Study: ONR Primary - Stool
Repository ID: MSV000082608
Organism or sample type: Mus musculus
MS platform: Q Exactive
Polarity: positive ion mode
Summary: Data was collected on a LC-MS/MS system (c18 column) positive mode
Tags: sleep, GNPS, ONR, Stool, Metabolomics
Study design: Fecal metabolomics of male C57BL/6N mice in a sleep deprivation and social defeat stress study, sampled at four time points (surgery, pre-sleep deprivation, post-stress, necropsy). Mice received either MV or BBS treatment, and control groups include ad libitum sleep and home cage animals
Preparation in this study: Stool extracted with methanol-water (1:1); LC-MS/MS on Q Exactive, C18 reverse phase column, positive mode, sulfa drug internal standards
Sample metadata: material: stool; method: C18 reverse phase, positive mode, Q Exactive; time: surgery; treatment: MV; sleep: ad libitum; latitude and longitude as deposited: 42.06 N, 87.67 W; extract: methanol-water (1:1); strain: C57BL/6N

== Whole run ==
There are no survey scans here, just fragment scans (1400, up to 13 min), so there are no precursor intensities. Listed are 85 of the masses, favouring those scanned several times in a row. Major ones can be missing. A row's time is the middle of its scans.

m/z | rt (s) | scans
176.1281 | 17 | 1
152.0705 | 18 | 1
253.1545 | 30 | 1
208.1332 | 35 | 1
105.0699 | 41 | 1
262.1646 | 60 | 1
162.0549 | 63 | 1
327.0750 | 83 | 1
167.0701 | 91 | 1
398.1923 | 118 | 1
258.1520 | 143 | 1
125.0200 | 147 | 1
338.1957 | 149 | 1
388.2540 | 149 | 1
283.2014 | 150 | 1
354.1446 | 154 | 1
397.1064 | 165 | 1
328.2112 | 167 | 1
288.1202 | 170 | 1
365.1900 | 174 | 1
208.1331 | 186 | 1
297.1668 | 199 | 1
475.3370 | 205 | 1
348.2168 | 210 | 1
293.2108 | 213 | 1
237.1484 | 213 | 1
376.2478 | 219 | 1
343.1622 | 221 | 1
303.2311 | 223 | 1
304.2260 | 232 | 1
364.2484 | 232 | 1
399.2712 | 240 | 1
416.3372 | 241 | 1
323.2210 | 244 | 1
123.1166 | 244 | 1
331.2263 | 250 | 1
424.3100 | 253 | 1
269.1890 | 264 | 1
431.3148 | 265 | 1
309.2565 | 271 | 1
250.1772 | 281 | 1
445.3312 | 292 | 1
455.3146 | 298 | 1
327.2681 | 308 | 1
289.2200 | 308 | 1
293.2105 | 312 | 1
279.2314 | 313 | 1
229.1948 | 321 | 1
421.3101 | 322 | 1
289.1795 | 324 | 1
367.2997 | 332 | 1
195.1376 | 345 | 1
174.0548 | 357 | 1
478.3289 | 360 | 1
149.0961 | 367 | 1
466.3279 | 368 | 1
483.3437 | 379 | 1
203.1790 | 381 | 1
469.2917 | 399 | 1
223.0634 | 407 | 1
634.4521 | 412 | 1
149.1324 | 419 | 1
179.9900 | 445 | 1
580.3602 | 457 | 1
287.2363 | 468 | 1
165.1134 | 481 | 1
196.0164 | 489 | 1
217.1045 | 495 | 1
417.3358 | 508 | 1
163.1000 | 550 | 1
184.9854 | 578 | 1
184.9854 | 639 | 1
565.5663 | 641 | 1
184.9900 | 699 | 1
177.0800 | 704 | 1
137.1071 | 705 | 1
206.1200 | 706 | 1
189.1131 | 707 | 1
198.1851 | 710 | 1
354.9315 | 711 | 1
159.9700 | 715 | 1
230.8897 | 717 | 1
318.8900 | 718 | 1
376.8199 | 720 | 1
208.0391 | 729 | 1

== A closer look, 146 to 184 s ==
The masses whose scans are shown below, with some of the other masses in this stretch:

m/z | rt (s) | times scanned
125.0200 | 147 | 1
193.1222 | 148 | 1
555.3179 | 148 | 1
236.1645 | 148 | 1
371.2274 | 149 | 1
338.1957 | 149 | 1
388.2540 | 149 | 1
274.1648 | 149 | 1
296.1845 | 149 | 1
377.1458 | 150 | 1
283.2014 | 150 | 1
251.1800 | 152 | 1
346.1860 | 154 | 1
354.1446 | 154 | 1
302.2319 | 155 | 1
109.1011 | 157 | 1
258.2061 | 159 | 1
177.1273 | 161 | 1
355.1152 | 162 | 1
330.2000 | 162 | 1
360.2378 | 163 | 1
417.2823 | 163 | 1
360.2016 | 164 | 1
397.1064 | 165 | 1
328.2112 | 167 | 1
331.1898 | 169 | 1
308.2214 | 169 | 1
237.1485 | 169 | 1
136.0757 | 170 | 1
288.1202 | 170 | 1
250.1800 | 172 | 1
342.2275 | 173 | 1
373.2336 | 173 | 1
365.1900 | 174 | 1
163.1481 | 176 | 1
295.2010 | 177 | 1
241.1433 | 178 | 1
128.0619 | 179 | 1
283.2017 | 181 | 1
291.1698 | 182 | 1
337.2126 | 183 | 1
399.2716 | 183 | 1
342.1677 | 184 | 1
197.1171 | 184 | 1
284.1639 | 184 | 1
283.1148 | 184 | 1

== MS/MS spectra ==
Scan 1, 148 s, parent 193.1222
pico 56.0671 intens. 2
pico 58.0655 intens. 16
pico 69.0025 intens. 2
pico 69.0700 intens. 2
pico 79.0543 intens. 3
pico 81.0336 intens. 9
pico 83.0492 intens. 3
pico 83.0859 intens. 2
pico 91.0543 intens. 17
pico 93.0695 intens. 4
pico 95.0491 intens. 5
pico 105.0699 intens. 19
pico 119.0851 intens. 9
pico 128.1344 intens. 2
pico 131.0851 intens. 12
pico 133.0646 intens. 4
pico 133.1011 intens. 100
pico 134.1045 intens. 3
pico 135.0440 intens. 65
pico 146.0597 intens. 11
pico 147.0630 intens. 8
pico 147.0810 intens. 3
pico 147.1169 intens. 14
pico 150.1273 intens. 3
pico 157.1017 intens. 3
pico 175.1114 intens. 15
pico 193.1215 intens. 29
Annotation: Ion formula C12H17O2+; adduct and structure open.
Peak assignments: 81.0336 C5H5O+ | 91.0543 C7H7+ | 95.0491 C6H7O+ | 105.0699 C8H9+ | 119.0851 C9H11+ | 131.0851 C10H11+ | 133.0646 C9H9O+ | 133.1011 C10H13+ | 135.0440 C8H7O2+ | 147.1169 C11H15+ | 175.1114 C12H15O+ | 193.1215 precursor

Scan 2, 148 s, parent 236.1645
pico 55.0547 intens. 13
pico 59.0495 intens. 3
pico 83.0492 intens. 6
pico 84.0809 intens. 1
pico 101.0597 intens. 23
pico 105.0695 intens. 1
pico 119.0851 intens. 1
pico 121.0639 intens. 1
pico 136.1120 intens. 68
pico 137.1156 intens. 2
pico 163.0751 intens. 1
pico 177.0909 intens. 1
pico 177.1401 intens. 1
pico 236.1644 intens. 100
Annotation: Ion formula C14H22NO2+; adduct and structure open.
Peak assignments: 55.0547 C4H7+ | 59.0495 C3H7O+ | 83.0492 C5H7O+ | 101.0597 C5H9O2+ | 136.1120 C9H14N+ | 236.1644 precursor

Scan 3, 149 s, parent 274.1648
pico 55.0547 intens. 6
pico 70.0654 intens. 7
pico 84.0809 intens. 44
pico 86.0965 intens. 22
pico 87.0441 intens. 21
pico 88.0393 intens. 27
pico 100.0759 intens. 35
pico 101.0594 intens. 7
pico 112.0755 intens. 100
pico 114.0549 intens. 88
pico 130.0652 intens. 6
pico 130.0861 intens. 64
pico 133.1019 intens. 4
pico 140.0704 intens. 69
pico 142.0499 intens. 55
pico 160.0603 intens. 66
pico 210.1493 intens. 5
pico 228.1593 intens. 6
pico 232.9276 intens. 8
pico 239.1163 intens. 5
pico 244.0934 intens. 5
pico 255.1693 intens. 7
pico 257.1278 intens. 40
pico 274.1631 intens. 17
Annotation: Ion formula probably C13H24NO5+.
Peak assignments: 55.0547 C4H7+ | 70.0654 C4H8N+ | 84.0809 C5H10N+ | 86.0965 C5H12N+ | 87.0441 C4H7O2+ | 88.0393 C3H6NO2+ | 100.0759 C5H10NO+ | 101.0594 C5H9O2+ | 112.0755 C6H10NO+ | 114.0549 C5H8NO2+ | 130.0652 C9H8N+ | 130.0861 C6H12NO2+ | 133.1019 C10H13+ | 140.0704 C7H10NO2+ | 142.0499 C6H8NO3+ | 160.0603 C6H10NO4+ | 210.1493 C12H20NO2+ | 228.1593 C12H22NO3+ | 274.1631 precursor

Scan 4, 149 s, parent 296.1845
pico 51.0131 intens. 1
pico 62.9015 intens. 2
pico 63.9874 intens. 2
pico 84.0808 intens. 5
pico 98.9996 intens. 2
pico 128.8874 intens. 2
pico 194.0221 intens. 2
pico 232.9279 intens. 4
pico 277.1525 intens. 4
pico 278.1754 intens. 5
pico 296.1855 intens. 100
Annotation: Ion formula probably C16H26NO4+.

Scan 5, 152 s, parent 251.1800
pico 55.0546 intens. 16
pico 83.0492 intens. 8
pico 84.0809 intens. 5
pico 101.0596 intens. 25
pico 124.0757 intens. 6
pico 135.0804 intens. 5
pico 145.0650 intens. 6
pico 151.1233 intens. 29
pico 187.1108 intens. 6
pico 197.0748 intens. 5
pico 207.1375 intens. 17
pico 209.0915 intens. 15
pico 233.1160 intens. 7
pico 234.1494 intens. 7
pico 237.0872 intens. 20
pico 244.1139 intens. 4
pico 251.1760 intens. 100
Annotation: Low-mass fragments fit 55.0546 C4H7+.

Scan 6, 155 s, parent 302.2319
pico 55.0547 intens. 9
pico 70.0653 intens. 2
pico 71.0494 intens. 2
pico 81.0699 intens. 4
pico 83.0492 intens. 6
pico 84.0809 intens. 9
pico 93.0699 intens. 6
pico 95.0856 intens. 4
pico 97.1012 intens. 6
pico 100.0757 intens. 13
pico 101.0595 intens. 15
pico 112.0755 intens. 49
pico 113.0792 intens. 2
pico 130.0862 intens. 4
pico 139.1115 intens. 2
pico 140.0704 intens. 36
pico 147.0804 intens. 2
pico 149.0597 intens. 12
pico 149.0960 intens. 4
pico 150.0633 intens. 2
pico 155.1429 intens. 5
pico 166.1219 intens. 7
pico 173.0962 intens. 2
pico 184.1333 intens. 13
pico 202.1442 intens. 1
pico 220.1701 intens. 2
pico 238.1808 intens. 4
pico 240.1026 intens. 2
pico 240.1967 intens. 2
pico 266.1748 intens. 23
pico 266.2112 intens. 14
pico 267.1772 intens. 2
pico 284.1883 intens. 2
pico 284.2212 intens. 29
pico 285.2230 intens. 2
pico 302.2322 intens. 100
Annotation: Ion formula probably C16H32NO4+.
Peak assignments: 55.0547 C4H7+ | 81.0699 C6H9+ | 83.0492 C5H7O+ | 84.0809 C5H10N+ | 93.0699 C7H9+ | 95.0856 C7H11+ | 97.1012 C7H13+ | 100.0757 C5H10NO+ | 101.0595 C5H9O2+ | 112.0755 C6H10NO+ | 130.0862 C6H12NO2+ | 140.0704 C7H10NO2+ | 149.0597 C9H9O2+ | 149.0960 C10H13O+ | 155.1429 C10H19O+ | 166.1219 C10H16NO+ | 184.1333 C10H18NO2+ | 220.1701 C14H22NO+ | 238.1808 C14H24NO2+ | 266.2112 C16H28NO2+ | 284.2212 C16H30NO3+ | 302.2322 precursor

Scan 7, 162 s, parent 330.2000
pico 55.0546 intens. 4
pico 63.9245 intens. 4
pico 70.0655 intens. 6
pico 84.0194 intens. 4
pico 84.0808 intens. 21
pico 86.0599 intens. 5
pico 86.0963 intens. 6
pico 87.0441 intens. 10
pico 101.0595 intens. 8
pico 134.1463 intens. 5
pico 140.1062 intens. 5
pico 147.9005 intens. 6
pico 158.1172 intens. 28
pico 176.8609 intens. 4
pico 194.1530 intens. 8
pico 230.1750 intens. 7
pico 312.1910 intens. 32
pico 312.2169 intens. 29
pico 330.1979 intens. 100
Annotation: Ion formula probably C15H28N3O5+.
Peak assignments: 55.0546 C4H7+ | 70.0655 C4H8N+ | 84.0808 C5H10N+ | 86.0599 C4H8NO+ | 86.0963 C5H12N+ | 87.0441 C4H7O2+ | 101.0595 C5H9O2+ | 140.1062 C8H14NO+ | 158.1172 C8H16NO2+ | 194.1530 C12H20NO+ | 230.1750 C12H24NO3+ | 312.1910 C15H26N3O4+

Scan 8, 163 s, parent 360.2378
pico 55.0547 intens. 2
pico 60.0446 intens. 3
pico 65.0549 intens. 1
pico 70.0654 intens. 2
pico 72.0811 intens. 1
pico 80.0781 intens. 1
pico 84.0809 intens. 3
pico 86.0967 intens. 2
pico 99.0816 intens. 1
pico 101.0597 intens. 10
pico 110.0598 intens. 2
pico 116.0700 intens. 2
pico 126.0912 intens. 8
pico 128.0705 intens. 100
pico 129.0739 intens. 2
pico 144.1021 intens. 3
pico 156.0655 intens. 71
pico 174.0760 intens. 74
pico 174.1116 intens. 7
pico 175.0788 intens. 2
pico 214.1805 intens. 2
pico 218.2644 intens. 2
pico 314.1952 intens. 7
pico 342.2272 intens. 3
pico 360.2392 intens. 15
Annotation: Ion formula C18H34NO6+; adduct and structure open. Likely class: Carboxylic acids and derivatives.
Peak assignments: 101.0597 C5H9O2+ | 126.0912 C7H12NO+ | 128.0705 C6H10NO2+ | 156.0655 C7H10NO3+ | 174.0760 C7H12NO4+ | 174.1116 C8H16NO3+ | 314.1952 C16H28NO5+ | 360.2392 precursor

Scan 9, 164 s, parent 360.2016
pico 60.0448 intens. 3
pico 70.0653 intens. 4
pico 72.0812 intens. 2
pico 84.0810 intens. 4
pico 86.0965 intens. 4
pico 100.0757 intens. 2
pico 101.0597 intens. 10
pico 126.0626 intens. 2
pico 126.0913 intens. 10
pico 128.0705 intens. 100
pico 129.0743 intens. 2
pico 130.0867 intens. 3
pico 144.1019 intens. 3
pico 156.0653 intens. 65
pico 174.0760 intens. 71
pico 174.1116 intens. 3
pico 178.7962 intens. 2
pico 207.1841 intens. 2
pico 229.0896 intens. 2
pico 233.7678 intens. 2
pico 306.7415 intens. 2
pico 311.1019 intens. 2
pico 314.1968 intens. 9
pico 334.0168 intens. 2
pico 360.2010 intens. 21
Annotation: Ion C17H30NO7+, likely [M+H]+ of C17H29NO7; structure open. Likely class: Carboxylic acids and derivatives.
Peak assignments: 84.0810 C5H10N+ | 101.0597 C5H9O2+ | 126.0913 C7H12NO+ | 128.0705 C6H10NO2+ | 156.0653 C7H10NO3+ | 174.0760 C7H12NO4+ | 314.1968 C16H28NO5+ | 360.2010 precursor

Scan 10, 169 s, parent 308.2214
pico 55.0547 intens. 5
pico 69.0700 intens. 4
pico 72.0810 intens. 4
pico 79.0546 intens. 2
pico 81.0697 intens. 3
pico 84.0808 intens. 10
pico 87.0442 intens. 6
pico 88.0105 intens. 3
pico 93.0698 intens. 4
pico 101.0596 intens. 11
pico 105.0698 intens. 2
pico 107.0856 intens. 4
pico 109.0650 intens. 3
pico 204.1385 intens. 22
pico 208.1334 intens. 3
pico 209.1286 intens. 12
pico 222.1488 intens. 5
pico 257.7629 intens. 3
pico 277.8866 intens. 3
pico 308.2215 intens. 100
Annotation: Ion formula C18H30NO3+; adduct and structure open.
Peak assignments: 55.0547 C4H7+ | 69.0700 C5H9+ | 72.0810 C4H10N+ | 79.0546 C6H7+ | 81.0697 C6H9+ | 84.0808 C5H10N+ | 87.0442 C4H7O2+ | 93.0698 C7H9+ | 101.0596 C5H9O2+ | 105.0698 C8H9+ | 107.0856 C8H11+ | 109.0650 C7H9O+ | 204.1385 C13H18NO+ | 208.1334 C12H18NO2+ | 222.1488 C13H20NO2+ | 308.2215 precursor
Chance of each structure for C18H31NO4 [M+H-H2O]+: Bisoprolol, CC(C)NCC(O)COc1ccc(COCCOC(C)C)cc1 (24%) | not listed (76%)

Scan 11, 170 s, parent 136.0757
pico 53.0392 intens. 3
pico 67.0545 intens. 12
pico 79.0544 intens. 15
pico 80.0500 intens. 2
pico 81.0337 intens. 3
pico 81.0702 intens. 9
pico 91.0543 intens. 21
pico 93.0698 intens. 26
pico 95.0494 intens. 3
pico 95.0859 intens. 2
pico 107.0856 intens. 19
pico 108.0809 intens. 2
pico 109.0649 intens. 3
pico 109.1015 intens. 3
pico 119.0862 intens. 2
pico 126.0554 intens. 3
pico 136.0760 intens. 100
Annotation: Ion formula C8H10NO+; adduct and structure open.
Peak assignments: 53.0392 C4H5+ | 67.0545 C5H7+ | 79.0544 C6H7+ | 80.0500 C5H6N+ | 81.0337 C5H5O+ | 81.0702 C6H9+ | 91.0543 C7H7+ | 93.0698 C7H9+ | 95.0494 C6H7O+ | 108.0809 C7H10N+ | 109.0649 C7H9O+ | 136.0760 precursor

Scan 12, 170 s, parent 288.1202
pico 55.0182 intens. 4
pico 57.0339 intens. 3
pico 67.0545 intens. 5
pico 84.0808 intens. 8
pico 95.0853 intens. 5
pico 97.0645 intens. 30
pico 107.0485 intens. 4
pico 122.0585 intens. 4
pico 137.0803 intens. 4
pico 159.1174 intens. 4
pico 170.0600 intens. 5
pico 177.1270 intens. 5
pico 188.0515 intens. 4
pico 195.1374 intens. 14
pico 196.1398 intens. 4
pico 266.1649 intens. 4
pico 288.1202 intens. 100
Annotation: Ion formula C14H19NNaO4+; adduct and structure open. This ion alone may not settle the call.
Peak assignments: 55.0182 C3H3O+ | 57.0339 C3H5O+ | 67.0545 C5H7+ | 84.0808 C5H10N+ | 95.0853 C7H11+ | 97.0645 C6H9O+ | 107.0485 C7H7O+ | 122.0585 C5H9NNaO+ | 137.0803 C5H13O4+ | 159.1174 C12H15+ | 170.0600 C11H8NO+ | 177.1270 C12H17O+ | 195.1374 C12H19O2+ | 288.1202 precursor

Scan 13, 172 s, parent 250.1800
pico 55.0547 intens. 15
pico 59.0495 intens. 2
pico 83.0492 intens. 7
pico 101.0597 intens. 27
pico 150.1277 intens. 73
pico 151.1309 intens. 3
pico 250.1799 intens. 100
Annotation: Ion formula C15H24NO2+; adduct and structure open.
Peak assignments: 55.0547 C4H7+ | 83.0492 C5H7O+ | 101.0597 C5H9O2+ | 150.1277 C10H16N+ | 250.1799 precursor

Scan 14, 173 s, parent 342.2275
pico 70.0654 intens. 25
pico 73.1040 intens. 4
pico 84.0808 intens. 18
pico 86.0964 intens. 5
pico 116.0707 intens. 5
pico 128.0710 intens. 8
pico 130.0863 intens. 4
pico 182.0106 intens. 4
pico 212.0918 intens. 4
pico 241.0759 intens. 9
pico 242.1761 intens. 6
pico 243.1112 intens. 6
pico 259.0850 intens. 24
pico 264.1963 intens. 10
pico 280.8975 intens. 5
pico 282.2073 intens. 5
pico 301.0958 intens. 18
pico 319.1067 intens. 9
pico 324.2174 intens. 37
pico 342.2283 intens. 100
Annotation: Ion formula C18H32NO5+; adduct and structure open.
Peak assignments: 70.0654 C4H8N+ | 84.0808 C5H10N+ | 86.0964 C5H12N+ | 116.0707 C5H10NO2+ | 128.0710 C6H10NO2+ | 130.0863 C6H12NO2+ | 212.0918 C10H14NO4+ | 264.1963 C16H26NO2+ | 282.2073 C16H28NO3+ | 324.2174 C18H30NO4+ | 342.2283 precursor

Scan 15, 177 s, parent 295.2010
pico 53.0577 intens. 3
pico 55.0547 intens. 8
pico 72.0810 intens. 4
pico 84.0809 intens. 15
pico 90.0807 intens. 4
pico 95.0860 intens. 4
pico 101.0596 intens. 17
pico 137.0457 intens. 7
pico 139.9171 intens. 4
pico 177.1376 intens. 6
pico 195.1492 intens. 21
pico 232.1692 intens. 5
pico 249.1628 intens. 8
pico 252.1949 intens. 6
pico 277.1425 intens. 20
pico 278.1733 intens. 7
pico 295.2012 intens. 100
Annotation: Ion formula probably C16H27N2O3+.
Peak assignments: 55.0547 C4H7+ | 72.0810 C4H10N+ | 84.0809 C5H10N+ | 95.0860 C7H11+ | 101.0596 C5H9O2+ | 177.1376 C11H17N2+ | 195.1492 C11H19N2O+ | 232.1692 C15H22NO+ | 252.1949 C15H26NO2+ | 295.2012 precursor

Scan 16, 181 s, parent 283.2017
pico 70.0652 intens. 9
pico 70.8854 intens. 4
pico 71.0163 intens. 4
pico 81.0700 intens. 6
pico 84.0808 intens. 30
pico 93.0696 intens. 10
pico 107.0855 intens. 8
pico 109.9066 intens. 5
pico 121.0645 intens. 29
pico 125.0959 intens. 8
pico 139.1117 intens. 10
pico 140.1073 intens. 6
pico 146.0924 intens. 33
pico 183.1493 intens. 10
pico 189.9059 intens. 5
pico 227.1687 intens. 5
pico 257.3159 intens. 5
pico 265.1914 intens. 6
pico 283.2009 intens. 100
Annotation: Ion formula probably C15H27N2O3+. Likely class: Carboxylic acids and derivatives. A better scan would help confirm this.
Peak assignments: 70.0652 C4H8N+ | 81.0700 C6H9+ | 84.0808 C5H10N+ | 93.0696 C7H9+ | 107.0855 C8H11+ | 121.0645 C8H9O+ | 125.0959 C8H13O+ | 139.1117 C9H15O+ | 140.1073 C8H14NO+ | 183.1493 C10H19N2O+ | 265.1914 C15H25N2O2+ | 283.2009 precursor

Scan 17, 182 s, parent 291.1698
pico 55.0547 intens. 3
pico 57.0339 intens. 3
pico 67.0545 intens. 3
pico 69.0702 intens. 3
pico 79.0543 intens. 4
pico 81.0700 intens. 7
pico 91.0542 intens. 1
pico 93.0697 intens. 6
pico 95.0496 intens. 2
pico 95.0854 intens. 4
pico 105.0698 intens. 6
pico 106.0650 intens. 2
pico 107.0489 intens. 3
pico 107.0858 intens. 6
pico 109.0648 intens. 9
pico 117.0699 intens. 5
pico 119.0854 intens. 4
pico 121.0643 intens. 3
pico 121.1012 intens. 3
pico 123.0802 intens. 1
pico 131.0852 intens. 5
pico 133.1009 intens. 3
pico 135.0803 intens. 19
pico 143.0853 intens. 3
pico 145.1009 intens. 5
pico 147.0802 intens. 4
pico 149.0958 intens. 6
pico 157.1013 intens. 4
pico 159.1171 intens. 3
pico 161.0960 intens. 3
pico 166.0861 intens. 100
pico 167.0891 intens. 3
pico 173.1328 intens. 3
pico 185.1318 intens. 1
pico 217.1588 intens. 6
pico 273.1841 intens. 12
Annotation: Ion formula probably C16H23N2O3+.
Peak assignments: 79.0543 C6H7+ | 81.0700 C6H9+ | 93.0697 C7H9+ | 95.0854 C7H11+ | 105.0698 C8H9+ | 107.0858 C8H11+ | 109.0648 C7H9O+ | 117.0699 C9H9+ | 119.0854 C9H11+ | 131.0852 C10H11+ | 135.0803 C9H11O+ | 145.1009 C11H13+ | 149.0958 C10H13O+ | 157.1013 C12H13+ | 166.0861 C9H12NO2+ | 217.1588 C15H21O+

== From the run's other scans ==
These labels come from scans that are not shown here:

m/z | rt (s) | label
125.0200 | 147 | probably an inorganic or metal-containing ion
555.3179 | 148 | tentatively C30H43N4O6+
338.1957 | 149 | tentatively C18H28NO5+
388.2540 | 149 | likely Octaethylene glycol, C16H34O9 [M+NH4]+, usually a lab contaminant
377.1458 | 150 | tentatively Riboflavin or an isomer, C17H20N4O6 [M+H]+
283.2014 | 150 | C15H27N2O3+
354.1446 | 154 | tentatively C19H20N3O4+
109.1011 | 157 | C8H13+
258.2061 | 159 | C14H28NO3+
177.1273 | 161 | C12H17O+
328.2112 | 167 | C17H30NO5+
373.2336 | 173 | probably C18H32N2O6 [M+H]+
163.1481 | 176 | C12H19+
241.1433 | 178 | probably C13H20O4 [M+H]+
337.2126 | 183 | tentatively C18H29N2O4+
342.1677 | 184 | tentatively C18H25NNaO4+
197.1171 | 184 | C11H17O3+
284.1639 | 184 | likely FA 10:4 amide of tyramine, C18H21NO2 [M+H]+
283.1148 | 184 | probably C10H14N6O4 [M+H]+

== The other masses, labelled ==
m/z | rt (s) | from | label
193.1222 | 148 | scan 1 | C12H17O2+
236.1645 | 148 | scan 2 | C14H22NO2+
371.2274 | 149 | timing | probably [M+H]+ of the molecule that gives 388.2540 (likely Octaethylene glycol), usually a lab contaminant
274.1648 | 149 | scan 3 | tentatively C13H24NO5+
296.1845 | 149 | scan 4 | tentatively C16H26NO4+
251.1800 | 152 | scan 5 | unknown
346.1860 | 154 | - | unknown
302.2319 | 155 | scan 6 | tentatively C16H32NO4+
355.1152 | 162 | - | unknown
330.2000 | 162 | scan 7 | tentatively C15H28N3O5+
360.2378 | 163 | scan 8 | C18H34NO6+
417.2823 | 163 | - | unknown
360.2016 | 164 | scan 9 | probably C17H29NO7 [M+H]+
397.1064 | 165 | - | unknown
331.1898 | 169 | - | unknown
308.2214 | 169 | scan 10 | C18H30NO3+
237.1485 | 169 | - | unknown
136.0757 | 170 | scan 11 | C8H10NO+
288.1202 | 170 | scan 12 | probably C14H19NNaO4+
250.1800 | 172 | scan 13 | C15H24NO2+
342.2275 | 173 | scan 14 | C18H32NO5+
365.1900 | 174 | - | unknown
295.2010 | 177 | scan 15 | tentatively C16H27N2O3+
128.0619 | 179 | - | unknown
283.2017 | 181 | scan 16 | tentatively C15H27N2O3+
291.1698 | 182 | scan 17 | tentatively C16H23N2O3+
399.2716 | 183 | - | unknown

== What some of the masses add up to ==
- At 149 s, 2 masses probably come from one molecule, likely Octaethylene glycol (C16H34O9), usually a lab contaminant: 388.2540 [M+NH4]+ and 371.2274 [M+H]+.